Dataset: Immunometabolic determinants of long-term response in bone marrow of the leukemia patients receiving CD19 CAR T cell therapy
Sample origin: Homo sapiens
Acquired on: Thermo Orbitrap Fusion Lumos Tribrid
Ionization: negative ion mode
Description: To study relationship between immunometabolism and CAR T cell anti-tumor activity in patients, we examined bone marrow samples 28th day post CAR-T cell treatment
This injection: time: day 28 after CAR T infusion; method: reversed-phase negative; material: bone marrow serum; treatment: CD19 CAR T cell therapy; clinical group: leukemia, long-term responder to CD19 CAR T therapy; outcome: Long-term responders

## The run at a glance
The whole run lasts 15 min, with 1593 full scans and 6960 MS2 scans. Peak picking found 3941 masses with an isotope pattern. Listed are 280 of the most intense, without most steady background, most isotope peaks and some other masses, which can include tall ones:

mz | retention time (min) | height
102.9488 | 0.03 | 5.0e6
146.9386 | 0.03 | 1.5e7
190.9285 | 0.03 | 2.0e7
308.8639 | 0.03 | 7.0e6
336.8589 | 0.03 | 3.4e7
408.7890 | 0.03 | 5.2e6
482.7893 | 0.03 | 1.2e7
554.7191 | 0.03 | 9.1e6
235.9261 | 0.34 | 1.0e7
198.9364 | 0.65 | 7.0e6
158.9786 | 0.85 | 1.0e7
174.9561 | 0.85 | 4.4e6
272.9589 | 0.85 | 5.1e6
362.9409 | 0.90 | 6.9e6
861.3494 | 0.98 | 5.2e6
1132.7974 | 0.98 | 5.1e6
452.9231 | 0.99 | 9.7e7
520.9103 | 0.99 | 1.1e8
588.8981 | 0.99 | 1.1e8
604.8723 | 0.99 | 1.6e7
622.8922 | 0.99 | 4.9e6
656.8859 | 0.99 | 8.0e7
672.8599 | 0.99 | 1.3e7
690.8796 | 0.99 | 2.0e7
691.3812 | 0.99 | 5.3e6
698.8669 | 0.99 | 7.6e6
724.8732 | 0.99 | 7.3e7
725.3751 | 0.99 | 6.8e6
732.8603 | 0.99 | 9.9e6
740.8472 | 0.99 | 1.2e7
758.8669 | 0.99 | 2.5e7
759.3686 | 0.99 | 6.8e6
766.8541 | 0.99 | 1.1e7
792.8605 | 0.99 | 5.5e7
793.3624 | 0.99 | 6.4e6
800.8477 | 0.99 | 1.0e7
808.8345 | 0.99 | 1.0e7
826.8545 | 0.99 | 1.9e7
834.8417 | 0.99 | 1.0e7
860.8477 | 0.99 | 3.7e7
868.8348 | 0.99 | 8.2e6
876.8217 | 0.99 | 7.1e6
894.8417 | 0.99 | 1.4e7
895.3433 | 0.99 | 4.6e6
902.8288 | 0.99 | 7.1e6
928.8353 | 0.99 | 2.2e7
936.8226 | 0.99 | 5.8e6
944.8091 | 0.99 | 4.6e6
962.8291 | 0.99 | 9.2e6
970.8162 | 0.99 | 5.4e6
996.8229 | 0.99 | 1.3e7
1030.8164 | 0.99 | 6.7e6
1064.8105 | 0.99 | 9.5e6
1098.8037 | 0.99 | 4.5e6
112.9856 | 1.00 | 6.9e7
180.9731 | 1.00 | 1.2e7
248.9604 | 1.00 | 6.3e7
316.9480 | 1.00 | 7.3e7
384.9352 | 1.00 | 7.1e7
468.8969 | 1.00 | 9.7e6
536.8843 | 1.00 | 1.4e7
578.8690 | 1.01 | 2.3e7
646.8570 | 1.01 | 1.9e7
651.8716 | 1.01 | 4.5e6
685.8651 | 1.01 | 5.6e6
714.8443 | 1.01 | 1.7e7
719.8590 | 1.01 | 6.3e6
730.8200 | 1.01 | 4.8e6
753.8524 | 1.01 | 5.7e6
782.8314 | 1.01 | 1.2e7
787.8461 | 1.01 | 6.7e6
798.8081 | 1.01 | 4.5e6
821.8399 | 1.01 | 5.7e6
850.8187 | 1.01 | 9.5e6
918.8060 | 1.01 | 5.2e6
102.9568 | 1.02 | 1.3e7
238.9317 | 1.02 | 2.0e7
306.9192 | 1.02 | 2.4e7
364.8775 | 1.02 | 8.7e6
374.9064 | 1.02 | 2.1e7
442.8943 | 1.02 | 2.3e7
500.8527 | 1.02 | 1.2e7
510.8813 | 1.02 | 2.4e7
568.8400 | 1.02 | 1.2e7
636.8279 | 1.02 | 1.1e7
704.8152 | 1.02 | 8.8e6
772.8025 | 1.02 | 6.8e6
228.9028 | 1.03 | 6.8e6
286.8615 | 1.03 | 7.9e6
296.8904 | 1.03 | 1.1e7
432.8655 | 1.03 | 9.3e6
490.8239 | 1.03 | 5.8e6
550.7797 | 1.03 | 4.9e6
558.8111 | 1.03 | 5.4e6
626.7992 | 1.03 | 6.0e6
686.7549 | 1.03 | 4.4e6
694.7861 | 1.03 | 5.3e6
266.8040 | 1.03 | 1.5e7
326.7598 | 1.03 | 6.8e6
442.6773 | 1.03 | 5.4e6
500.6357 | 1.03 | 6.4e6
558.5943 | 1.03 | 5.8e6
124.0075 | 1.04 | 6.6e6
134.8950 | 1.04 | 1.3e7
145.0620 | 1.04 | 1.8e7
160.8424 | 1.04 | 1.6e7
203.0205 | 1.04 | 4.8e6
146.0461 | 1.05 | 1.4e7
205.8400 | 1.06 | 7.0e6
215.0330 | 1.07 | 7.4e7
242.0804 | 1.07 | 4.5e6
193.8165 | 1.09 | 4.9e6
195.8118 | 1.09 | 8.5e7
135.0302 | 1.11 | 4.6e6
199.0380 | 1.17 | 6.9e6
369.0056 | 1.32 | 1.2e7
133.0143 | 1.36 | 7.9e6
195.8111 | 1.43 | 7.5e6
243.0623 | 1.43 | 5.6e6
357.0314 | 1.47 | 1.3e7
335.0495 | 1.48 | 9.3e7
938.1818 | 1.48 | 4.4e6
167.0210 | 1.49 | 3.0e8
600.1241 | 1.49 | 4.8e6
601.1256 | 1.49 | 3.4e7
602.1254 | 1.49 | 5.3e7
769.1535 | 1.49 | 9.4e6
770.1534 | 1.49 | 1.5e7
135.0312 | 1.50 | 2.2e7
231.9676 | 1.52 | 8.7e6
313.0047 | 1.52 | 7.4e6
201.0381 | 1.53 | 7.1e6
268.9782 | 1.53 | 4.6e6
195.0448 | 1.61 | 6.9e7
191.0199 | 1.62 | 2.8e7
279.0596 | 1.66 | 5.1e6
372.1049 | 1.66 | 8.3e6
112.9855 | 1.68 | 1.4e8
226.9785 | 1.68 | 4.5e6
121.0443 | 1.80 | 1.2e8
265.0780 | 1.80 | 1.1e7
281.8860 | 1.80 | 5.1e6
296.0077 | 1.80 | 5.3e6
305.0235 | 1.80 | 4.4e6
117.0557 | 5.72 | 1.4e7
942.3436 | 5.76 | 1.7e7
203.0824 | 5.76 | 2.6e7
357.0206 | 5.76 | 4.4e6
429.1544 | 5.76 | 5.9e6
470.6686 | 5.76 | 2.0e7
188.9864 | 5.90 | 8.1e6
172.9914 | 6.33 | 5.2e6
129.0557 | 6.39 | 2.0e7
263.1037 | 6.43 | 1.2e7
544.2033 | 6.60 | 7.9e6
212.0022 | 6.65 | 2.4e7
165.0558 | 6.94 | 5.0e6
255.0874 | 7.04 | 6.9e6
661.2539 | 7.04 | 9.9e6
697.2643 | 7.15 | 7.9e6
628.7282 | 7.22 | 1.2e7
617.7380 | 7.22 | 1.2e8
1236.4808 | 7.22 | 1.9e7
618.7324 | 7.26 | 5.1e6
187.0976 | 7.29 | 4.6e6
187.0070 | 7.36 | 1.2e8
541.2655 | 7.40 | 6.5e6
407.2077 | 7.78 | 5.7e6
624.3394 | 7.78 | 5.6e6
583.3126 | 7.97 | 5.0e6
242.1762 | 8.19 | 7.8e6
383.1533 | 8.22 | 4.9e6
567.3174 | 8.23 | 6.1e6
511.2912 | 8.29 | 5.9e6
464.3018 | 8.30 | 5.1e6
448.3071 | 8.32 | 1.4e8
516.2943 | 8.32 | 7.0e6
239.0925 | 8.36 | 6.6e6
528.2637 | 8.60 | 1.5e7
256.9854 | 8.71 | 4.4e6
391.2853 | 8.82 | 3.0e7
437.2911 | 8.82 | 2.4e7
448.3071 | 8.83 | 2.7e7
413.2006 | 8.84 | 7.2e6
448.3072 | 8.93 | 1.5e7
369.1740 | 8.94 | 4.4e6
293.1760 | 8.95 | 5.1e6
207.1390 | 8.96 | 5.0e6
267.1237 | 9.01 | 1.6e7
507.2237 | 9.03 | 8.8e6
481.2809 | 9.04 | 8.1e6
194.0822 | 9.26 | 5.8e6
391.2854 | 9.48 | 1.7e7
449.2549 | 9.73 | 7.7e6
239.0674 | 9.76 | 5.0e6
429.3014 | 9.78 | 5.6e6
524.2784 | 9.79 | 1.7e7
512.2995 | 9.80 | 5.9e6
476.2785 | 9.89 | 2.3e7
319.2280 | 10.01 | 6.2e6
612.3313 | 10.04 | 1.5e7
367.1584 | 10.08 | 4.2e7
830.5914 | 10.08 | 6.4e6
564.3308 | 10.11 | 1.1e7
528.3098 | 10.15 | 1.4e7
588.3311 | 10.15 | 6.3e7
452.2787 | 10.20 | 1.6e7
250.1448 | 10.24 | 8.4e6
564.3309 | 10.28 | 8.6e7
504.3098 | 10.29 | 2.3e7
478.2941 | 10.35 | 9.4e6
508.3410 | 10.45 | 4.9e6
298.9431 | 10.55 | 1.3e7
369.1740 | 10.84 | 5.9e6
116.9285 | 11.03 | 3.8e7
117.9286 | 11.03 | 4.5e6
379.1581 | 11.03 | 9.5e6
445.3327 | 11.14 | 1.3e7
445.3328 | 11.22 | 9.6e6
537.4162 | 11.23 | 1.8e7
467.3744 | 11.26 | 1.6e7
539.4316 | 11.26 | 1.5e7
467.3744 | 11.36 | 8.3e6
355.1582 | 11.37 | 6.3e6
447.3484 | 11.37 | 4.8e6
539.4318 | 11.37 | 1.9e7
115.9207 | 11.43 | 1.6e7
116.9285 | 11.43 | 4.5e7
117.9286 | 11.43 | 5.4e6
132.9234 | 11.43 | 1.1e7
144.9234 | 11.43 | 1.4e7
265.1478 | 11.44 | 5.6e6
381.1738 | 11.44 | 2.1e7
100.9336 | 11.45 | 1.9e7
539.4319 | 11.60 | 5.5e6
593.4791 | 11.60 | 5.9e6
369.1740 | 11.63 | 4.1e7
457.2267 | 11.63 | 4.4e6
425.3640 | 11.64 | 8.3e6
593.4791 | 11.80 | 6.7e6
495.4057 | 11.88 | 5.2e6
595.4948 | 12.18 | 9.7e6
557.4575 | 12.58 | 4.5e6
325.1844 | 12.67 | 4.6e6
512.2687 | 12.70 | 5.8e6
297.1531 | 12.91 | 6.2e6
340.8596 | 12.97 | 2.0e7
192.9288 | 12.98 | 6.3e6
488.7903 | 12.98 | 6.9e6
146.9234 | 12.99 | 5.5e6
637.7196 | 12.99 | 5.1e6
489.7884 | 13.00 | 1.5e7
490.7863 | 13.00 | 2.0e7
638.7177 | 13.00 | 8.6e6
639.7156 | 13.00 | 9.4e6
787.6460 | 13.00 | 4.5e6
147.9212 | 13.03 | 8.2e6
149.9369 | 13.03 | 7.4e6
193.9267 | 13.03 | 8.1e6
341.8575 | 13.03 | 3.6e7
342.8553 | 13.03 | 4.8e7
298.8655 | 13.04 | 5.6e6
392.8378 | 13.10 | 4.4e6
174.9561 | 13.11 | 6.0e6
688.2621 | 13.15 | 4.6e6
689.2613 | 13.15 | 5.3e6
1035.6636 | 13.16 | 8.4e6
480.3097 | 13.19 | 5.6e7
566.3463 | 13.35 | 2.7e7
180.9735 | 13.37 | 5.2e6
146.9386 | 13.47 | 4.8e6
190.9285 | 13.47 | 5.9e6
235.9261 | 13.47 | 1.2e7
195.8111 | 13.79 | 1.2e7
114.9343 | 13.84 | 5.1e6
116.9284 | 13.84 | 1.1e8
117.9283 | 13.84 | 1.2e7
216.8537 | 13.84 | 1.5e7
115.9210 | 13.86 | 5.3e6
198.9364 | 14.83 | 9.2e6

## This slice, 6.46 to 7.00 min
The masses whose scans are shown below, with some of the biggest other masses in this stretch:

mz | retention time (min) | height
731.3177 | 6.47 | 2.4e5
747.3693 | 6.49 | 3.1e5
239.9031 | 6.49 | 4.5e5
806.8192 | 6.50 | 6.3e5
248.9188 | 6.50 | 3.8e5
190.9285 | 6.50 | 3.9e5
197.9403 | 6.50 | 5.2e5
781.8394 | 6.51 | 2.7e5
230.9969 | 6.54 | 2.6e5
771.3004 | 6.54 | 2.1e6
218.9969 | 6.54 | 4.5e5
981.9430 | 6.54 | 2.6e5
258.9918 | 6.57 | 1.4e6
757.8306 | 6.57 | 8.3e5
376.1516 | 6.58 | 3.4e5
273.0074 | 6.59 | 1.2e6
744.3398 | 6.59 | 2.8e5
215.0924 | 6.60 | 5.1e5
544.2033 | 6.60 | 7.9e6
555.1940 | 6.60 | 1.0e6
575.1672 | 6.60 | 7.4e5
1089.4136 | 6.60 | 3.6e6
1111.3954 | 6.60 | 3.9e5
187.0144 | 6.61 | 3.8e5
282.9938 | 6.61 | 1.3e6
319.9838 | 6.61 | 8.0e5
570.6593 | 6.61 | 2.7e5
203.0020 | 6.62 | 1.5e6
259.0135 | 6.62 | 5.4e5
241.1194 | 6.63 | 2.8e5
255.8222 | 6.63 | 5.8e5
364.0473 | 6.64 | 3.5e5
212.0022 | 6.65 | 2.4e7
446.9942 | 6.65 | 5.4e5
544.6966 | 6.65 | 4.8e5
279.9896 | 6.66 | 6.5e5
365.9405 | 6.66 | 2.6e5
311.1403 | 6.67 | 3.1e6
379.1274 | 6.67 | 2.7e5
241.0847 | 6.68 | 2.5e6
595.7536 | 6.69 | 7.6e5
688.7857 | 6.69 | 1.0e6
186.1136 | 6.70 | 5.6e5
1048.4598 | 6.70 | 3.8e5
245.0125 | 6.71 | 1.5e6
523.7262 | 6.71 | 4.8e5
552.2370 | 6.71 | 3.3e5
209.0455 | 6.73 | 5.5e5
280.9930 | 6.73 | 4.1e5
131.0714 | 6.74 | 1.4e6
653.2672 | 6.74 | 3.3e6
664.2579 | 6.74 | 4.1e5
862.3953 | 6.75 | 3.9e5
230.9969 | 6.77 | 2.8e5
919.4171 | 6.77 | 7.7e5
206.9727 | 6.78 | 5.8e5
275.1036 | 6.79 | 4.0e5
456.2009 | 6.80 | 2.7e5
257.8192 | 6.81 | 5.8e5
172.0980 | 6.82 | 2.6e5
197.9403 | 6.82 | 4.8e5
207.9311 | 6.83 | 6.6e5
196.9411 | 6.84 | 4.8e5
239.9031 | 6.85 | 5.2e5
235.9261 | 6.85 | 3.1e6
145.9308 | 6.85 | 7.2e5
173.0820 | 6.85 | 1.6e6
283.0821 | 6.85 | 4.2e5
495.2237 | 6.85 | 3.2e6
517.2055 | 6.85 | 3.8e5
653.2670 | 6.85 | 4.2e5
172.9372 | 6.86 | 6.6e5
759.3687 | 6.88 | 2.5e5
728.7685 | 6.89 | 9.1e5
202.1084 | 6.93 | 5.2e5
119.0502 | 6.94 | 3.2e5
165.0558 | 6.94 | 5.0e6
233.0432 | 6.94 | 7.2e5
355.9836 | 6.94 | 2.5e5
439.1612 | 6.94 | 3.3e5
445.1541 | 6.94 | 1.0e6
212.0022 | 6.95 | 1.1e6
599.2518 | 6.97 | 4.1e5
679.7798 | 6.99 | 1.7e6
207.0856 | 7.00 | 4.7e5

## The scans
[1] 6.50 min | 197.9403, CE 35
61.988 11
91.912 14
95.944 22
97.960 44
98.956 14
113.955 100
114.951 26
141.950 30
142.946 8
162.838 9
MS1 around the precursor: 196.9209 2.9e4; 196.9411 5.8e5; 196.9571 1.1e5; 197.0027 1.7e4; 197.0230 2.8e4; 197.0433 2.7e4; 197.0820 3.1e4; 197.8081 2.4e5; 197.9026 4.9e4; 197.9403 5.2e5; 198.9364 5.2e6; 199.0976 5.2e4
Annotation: Reads as inorganic or metal-containing ion. Estimated probability 0.80.

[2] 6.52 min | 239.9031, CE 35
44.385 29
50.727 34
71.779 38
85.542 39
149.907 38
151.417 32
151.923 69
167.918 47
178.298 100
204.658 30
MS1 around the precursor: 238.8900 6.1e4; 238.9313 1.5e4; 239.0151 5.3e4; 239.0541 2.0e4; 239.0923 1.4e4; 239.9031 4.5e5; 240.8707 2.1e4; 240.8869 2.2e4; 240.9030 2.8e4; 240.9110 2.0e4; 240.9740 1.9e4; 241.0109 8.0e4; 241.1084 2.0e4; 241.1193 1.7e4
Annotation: Probably not a sample metabolite as such: iron adduct ion, FeC3H4O7S-. Estimated probability 0.71.

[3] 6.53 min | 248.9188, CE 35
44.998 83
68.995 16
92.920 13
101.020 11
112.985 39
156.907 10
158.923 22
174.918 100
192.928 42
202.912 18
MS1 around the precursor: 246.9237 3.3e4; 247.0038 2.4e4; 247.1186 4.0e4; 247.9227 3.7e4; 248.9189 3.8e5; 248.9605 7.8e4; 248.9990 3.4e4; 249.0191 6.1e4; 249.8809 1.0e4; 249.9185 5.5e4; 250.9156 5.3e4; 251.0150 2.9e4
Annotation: Reads as inorganic or metal-containing ion. Estimated probability 0.80.

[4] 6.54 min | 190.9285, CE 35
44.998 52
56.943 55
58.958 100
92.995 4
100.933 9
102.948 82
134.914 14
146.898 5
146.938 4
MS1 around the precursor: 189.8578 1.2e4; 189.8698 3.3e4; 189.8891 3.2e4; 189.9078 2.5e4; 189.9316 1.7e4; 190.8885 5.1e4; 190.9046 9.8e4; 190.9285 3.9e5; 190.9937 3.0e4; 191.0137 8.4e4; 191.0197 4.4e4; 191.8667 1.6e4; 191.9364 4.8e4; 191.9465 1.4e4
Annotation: Reads as inorganic or metal-containing ion. Estimated probability 0.80.

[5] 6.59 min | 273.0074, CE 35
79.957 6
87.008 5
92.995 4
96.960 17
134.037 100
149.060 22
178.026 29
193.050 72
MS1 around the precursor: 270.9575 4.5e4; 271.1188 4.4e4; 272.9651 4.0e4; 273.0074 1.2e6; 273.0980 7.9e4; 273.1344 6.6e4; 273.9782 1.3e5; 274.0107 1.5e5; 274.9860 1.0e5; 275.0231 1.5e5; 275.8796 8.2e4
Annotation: Tentatively ferulic acid 4-sulfate, COc1cc(C=CC(=O)O)ccc1OS(=O)(=O)O (C10H10O7S, [M-H]-). Estimated probability 0.54. Likely class: Cinnamic acids and derivatives.
Chance of each structure for C10H10O7S [M-H]-: ferulic acid 4-sulfate, COc1cc(C=CC(=O)O)ccc1OS(=O)(=O)O, p=54% | Isoferulic acid 3-sulfate, COc1ccc(C=CC(=O)O)cc1OS(=O)(=O)O, p=9% | none of these, p=37%
Peak formulas, by exact mass: m/z 87.008 C3H3O3- | m/z 96.960 HO4S- | m/z 134.037 C8H6O2-• | m/z 149.060 C9H9O2- | m/z 178.026 C9H6O4-• | m/z 193.050 C10H9O4- (loss of SO3)

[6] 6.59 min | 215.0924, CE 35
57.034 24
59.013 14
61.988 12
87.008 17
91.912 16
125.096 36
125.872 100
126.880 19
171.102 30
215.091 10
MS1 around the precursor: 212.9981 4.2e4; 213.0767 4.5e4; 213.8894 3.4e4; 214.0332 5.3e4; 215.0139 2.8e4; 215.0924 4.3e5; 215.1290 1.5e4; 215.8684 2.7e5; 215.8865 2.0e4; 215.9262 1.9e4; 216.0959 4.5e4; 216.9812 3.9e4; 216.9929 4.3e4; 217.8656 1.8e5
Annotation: Ion formula probably C10H15O5-. Much of the strong signal is not assigned to this ion.

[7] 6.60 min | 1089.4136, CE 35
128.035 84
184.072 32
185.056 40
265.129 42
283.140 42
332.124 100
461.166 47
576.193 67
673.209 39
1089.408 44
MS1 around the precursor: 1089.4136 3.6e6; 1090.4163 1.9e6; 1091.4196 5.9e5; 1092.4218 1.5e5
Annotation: No annotation.

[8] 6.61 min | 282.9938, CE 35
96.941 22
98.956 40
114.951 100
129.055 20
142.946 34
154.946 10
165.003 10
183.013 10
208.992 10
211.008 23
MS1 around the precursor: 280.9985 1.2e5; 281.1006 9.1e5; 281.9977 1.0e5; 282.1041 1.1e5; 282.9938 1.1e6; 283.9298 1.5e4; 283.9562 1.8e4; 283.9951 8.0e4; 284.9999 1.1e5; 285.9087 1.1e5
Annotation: Mass differences fit C2H2O3 to 208.992.

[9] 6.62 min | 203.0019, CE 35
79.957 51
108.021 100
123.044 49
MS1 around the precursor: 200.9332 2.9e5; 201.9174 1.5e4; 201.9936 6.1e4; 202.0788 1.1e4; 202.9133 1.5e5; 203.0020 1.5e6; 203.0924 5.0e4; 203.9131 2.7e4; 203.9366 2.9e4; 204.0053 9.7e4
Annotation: C7H7O5S-; most likely C7H8O5S as [M-H]-. No structure assigned. Estimated probability 0.93. Likely class: Organic sulfuric acids and derivatives. This scan alone may not settle the call.
Chance of each structure for C7H8O5S [M-H]-: 2-Methoxyphenol sulfate, COc1ccccc1OS(=O)(=O)O, p=11% | 3-Methoxyphenol sulfate, COc1cccc(OS(=O)(=O)O)c1, p=3% | none of these, p=86%
Peak formulas, by exact mass: m/z 108.021 C6H4O2-• | m/z 123.044 C7H7O2- (loss of SO3)

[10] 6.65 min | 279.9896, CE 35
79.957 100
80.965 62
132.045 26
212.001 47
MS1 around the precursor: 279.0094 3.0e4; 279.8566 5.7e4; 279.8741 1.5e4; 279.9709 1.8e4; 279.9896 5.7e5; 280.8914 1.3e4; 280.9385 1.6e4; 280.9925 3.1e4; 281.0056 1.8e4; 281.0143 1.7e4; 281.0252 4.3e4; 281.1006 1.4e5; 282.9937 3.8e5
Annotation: [M-H+HCOONa]- of C8H7NO4S, probably Indoxyl sulfate, O=S(=O)(O)Oc1c[nH]c2ccccc12. Estimated probability 0.79. Likely class: Organic sulfuric acids and derivatives. This ion alone may not settle the call.
Peak formulas, by exact mass: m/z 80.965 HO3S- | m/z 132.045 C8H6NO- (*Oc1c[nH]c2ccccc12) | m/z 212.001 C8H6NO4S- (loss of CHNaO2)

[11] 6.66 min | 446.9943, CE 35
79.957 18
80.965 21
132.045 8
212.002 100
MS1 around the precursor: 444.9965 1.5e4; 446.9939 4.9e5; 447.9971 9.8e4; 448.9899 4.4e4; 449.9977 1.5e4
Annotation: Reads as inorganic or metal-containing ion. This scan alone may not settle the call. Estimated probability 0.78.

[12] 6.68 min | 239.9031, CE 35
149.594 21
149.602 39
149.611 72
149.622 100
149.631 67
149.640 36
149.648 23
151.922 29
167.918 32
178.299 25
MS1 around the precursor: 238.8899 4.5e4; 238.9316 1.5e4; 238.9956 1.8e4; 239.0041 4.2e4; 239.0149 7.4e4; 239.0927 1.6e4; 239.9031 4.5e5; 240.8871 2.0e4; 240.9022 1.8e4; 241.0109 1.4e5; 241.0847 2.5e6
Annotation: Reads as inorganic or metal-containing ion. This scan alone may not settle the call. Estimated probability 0.78.

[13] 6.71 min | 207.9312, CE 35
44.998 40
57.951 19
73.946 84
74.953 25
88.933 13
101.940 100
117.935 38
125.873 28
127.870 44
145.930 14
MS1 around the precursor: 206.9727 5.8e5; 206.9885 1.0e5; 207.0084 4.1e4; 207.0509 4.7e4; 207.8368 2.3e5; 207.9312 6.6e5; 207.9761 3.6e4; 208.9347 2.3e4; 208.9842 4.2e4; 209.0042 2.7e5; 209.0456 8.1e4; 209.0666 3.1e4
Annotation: Reads as inorganic or metal-containing ion. Estimated probability 0.80.

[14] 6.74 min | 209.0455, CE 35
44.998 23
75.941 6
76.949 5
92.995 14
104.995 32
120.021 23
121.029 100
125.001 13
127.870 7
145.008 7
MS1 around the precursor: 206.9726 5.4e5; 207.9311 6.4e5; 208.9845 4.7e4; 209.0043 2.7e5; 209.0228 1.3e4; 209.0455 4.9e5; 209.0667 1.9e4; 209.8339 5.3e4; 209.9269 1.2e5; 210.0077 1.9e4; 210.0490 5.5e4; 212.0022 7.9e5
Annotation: C10H9O5-; most likely C10H10O5 as [M-H]-. No structure assigned. Estimated probability 0.77.
Chance of each structure for C10H10O5 [M-H]-: 4-[(2-hydroxyethoxy)carbonyl]benzoic acid, O=C(O)c1ccc(C(=O)OCCO)cc1, p=30% | 4-(methoxymethoxycarbonyl)benzoic acid, COCOC(=O)c1ccc(C(=O)O)cc1, p=6% | none of these, p=64%
Peak formulas, by exact mass: m/z 44.998 CHO2- | m/z 120.021 C7H4O2-• | m/z 121.029 C7H5O2- (loss of C3H4O3)

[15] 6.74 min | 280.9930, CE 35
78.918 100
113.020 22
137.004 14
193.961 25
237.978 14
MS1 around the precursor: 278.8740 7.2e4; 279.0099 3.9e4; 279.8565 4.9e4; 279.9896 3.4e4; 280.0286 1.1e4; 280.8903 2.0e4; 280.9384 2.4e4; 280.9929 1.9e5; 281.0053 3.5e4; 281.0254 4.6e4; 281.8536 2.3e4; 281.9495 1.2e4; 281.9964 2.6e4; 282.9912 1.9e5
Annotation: C11H10BrN2O2-; most likely C11H11BrN2O2 as [M-H]-. No structure assigned. Estimated probability 0.71.
Chance of each structure for C11H11BrN2O2 [M-H]-: 5-Bromo-tryptophan, NC(Cc1c[nH]c2ccc(Br)cc12)C(=O)O, p=48% | 2-amino-3-(6-bromo-1H-indol-3-yl)propanoic acid, NC(Cc1c[nH]c2cc(Br)ccc12)C(=O)O, p=5% | none of these, p=47%
Peak formulas, by exact mass: m/z 78.918 Br- | m/z 193.961 C8H5BrN- (loss of C3H5NO2)

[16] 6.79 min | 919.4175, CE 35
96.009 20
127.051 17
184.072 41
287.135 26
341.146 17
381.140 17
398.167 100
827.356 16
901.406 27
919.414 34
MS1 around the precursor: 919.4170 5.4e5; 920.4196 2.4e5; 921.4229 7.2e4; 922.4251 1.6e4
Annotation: No annotation.

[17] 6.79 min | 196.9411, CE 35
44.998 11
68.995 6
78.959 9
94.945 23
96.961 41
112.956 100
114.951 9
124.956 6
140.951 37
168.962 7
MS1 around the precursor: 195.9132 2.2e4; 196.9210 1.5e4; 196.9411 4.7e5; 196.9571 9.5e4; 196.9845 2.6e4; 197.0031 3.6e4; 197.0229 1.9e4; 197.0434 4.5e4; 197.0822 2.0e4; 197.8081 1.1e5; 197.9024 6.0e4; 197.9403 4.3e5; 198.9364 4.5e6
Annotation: Reads as inorganic or metal-containing ion. Estimated probability 0.80.

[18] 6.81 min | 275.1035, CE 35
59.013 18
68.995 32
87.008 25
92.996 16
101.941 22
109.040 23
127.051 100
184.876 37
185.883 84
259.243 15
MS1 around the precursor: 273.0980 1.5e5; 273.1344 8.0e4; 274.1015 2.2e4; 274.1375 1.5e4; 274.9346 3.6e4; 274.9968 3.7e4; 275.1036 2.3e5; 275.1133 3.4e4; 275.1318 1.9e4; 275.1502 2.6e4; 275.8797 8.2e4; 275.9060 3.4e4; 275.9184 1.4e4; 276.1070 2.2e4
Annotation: Not annotated.

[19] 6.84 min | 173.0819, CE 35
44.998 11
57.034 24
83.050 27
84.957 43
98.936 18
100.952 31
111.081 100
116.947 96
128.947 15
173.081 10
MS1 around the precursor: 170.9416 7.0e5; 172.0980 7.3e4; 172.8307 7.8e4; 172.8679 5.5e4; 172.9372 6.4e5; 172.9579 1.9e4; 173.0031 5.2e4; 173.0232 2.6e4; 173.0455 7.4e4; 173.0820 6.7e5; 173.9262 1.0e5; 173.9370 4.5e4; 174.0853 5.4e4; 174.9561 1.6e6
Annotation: C8H13O4-; most likely C8H14O4 as [M-H]-. No structure assigned. Much of the strong signal is not assigned to this ion. The spectrum may be mixed.

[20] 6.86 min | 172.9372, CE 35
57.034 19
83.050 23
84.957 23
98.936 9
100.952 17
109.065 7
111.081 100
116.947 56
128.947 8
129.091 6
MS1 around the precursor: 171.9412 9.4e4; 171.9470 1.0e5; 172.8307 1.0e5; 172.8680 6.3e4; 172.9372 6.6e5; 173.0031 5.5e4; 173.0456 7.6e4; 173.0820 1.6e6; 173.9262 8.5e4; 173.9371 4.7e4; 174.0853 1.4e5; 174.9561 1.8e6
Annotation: Reads as inorganic or metal-containing ion. This scan alone may not settle the call. Estimated probability 0.78. The spectrum may be mixed.

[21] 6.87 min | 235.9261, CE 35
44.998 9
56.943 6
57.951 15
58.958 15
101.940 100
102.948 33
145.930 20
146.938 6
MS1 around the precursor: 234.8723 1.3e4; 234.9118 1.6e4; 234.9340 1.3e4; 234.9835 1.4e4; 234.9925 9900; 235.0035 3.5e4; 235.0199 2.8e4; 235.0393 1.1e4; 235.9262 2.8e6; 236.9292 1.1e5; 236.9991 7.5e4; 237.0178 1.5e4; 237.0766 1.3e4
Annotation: Reads as inorganic or metal-containing ion. Estimated probability 0.80.

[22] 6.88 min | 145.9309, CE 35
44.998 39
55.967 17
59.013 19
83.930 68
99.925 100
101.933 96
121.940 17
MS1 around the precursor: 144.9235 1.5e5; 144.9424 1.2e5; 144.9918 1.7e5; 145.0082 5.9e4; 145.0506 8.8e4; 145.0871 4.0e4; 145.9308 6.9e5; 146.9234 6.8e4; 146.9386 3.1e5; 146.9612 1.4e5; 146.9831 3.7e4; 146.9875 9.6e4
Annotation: Reads as inorganic or metal-containing ion. Estimated probability 0.80.

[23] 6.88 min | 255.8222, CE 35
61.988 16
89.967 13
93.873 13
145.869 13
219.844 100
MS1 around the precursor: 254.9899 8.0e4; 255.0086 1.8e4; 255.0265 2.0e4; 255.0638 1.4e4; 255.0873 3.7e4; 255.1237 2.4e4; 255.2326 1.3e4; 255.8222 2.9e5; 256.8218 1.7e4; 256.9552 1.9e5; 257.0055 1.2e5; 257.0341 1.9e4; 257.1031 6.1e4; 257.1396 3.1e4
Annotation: Reads as inorganic or metal-containing ion. Estimated probability 0.65.

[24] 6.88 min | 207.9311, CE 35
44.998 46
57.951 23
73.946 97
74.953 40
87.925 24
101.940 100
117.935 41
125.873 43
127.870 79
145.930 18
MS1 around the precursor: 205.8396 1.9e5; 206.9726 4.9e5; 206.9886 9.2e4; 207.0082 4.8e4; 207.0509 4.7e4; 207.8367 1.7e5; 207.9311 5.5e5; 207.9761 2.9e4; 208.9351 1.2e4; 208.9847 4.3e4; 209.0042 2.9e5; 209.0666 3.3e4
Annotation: Reads as inorganic or metal-containing ion. Estimated probability 0.80.

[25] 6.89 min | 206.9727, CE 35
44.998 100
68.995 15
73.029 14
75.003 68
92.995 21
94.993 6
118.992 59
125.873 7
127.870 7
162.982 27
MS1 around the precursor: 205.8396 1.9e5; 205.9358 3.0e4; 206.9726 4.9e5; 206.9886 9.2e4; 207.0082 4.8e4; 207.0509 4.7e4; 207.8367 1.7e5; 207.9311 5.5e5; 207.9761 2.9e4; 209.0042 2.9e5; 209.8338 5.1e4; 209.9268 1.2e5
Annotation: Mass differences fit CO2 to 162.982.

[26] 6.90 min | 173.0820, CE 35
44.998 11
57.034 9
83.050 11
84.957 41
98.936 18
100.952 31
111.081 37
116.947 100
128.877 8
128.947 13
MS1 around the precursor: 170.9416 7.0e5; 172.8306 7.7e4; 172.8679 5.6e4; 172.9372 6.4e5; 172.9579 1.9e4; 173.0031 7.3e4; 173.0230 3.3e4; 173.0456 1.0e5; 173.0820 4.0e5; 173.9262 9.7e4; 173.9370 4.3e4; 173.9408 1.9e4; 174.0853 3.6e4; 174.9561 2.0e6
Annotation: C8H13O4-; most likely C8H14O4 as [M-H]-. No structure assigned. Much of the strong signal is not assigned to this ion. The spectrum may be mixed.

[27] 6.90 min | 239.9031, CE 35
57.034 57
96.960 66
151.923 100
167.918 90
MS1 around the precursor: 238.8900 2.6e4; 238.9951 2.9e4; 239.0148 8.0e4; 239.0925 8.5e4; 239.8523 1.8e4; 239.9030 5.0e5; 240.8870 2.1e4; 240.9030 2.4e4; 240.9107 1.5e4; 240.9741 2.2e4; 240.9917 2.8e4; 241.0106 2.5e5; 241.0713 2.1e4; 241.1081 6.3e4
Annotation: Reads as inorganic or metal-containing ion. Estimated probability 0.65.

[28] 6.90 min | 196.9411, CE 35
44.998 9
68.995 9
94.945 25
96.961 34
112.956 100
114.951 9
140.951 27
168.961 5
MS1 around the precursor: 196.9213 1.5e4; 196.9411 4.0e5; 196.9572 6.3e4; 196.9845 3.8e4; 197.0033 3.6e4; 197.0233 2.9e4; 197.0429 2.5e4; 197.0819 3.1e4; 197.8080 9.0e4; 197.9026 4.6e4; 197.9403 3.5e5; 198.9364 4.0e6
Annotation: Reads as inorganic or metal-containing ion. Estimated probability 0.80.

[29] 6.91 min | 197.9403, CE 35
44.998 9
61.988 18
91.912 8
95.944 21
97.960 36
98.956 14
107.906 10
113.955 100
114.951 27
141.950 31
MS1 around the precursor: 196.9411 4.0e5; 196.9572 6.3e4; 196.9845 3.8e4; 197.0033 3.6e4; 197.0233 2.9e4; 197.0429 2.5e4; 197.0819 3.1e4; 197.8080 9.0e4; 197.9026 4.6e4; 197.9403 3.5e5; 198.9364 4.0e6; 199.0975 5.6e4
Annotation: Reads as inorganic or metal-containing ion. Estimated probability 0.80.

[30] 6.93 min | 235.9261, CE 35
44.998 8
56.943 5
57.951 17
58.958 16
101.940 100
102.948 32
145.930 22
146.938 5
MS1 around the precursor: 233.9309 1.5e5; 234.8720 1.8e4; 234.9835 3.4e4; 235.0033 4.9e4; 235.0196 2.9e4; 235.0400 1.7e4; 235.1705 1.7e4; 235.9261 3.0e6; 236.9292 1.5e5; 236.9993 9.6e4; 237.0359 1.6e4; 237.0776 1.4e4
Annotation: Reads as inorganic or metal-containing ion. Estimated probability 0.80.

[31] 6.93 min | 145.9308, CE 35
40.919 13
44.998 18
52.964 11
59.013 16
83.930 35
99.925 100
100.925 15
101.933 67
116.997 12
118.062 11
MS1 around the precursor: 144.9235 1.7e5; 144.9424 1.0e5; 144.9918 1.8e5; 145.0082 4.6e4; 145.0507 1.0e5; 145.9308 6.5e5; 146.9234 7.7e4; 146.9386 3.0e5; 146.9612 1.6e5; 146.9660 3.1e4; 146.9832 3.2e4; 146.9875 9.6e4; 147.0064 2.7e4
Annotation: Reads as inorganic or metal-containing ion. Estimated probability 0.80.

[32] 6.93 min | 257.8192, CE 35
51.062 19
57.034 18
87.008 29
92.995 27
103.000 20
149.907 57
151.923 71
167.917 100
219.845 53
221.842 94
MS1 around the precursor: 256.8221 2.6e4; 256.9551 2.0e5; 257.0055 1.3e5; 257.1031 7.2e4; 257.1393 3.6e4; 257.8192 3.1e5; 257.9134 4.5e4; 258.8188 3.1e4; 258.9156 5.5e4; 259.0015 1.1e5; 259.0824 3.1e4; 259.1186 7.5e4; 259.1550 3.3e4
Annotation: Reads as inorganic or metal-containing ion. Estimated probability 0.80.

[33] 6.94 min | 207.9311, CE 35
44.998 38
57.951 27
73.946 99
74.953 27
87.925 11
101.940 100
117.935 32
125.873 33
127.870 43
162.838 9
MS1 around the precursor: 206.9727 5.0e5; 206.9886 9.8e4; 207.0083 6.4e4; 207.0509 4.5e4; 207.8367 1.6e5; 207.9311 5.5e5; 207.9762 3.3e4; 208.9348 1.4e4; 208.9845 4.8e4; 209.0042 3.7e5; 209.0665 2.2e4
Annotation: Reads as inorganic or metal-containing ion. Estimated probability 0.80.

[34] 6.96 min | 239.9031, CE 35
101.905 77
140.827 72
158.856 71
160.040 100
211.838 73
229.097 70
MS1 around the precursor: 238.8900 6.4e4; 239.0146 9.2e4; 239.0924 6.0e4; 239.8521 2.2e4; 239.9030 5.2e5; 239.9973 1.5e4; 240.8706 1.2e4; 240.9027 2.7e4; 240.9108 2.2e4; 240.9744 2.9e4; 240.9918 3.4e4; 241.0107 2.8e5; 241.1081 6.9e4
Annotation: Reads as inorganic or metal-containing ion. Estimated probability 0.65.

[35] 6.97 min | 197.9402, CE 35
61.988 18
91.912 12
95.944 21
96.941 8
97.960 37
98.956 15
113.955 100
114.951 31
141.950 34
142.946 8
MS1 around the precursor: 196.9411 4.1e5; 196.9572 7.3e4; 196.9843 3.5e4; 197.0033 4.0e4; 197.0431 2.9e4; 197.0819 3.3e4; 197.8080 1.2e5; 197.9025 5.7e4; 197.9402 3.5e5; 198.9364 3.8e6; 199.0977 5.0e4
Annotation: Reads as inorganic or metal-containing ion. Estimated probability 0.80.

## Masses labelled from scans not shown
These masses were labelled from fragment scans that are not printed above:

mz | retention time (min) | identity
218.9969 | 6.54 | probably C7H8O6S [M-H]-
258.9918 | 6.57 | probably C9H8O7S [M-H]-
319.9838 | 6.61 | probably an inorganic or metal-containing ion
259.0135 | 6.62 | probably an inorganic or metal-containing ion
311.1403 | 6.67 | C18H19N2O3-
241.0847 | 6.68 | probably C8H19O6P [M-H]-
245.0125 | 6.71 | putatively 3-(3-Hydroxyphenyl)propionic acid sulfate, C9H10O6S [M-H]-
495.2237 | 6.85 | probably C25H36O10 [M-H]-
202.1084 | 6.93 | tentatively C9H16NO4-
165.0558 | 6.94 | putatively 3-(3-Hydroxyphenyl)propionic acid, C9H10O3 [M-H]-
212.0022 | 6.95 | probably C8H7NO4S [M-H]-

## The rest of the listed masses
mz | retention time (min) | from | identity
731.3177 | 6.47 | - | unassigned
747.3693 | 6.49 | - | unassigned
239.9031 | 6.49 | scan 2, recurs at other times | probably an iron adduct ion (perhaps background, or a peak's tail)
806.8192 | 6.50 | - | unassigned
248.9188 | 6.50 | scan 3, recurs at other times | probably an inorganic or metal-containing ion (perhaps background, or a peak's tail)
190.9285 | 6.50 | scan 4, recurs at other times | probably an inorganic or metal-containing ion (perhaps background, or a peak's tail)
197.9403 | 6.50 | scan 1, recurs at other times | probably an inorganic or metal-containing ion (perhaps background, or a peak's tail)
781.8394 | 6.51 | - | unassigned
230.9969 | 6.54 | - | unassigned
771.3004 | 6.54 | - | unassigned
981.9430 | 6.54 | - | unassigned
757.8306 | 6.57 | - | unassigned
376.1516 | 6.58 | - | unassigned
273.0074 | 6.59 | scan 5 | tentatively ferulic acid 4-sulfate, C10H10O7S [M-H]-
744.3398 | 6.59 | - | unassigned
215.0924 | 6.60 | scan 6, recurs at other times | tentatively C10H15O5- (the spectrum may be mixed) (perhaps background, or a peak's tail)
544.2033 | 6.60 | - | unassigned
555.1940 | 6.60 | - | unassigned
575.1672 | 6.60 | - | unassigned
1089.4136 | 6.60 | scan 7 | unassigned
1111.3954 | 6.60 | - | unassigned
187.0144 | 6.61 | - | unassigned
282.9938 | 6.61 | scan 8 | unassigned
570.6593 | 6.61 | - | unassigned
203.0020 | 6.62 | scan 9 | probably C7H8O5S [M-H]-
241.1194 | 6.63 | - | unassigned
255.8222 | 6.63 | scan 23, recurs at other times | probably an inorganic or metal-containing ion (perhaps background, or a peak's tail)
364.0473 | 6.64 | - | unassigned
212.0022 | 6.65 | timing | probably [M-H]- of the molecule that gives 279.9896 (likely Indoxyl sulfate)
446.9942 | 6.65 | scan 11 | probably an inorganic or metal-containing ion
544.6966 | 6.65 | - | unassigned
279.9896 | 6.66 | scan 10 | likely Indoxyl sulfate, C8H7NO4S [M-H+HCOONa]-
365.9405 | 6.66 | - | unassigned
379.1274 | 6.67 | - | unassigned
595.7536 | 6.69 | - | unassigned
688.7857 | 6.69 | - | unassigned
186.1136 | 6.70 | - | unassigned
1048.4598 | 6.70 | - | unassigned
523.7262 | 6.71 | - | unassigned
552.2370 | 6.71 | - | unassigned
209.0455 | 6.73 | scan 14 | probably C10H10O5 [M-H]-
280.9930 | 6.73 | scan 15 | probably C11H11BrN2O2 [M-H]-
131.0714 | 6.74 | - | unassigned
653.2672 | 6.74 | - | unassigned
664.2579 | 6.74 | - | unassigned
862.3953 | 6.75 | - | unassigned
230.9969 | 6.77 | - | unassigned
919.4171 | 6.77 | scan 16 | unassigned
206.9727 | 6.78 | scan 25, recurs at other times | unassigned (perhaps background, or a peak's tail)
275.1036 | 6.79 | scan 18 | unassigned
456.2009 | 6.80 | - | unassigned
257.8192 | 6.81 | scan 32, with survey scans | probably an isotope peak of 255.8222
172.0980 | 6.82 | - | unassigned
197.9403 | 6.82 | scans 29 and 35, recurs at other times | probably an inorganic or metal-containing ion (perhaps background, or a peak's tail)
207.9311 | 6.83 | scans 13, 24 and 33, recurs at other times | probably an inorganic or metal-containing ion (perhaps background, or a peak's tail)
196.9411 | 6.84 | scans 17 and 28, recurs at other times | probably an inorganic or metal-containing ion (perhaps background, or a peak's tail)
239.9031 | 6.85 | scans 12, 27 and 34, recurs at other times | probably an inorganic or metal-containing ion (perhaps background, or a peak's tail)
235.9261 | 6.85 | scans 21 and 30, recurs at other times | probably an inorganic or metal-containing ion (perhaps background, or a peak's tail)
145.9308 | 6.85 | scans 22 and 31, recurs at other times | probably an inorganic or metal-containing ion (perhaps background, or a peak's tail)
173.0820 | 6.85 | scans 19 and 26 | probably C8H14O4 [M-H]- (the spectrum may be mixed)
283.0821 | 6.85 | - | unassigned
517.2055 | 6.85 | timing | probably [M+Na-2H]- of the molecule that gives 495.2237 (C25H36O10)
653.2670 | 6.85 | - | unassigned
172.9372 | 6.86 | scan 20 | probably an inorganic or metal-containing ion
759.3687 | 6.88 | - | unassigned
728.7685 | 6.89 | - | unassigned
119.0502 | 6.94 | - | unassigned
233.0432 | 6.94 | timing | probably [M-H+HCOONa]- of the molecule that gives 165.0558 (putatively 3-(3-Hydroxyphenyl)propionic acid)
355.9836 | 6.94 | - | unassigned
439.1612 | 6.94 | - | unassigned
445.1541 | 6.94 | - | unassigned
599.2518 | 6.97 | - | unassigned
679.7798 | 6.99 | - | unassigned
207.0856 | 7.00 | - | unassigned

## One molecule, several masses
- At 6.66 min, 2 masses probably come from one molecule, likely Indoxyl sulfate (C8H7NO4S): 279.9896 [M-H+HCOONa]- and 212.0022 [M-H]-.
- At 6.85 min, 2 masses probably come from one molecule, C25H36O10: 495.2237 [M-H]- and 517.2055 [M+Na-2H]-.
- At 6.94 min, 2 masses probably come from one molecule, putatively 3-(3-Hydroxyphenyl)propionic acid (C9H10O3): 165.0558 [M-H]- and 233.0432 [M-H+HCOONa]-.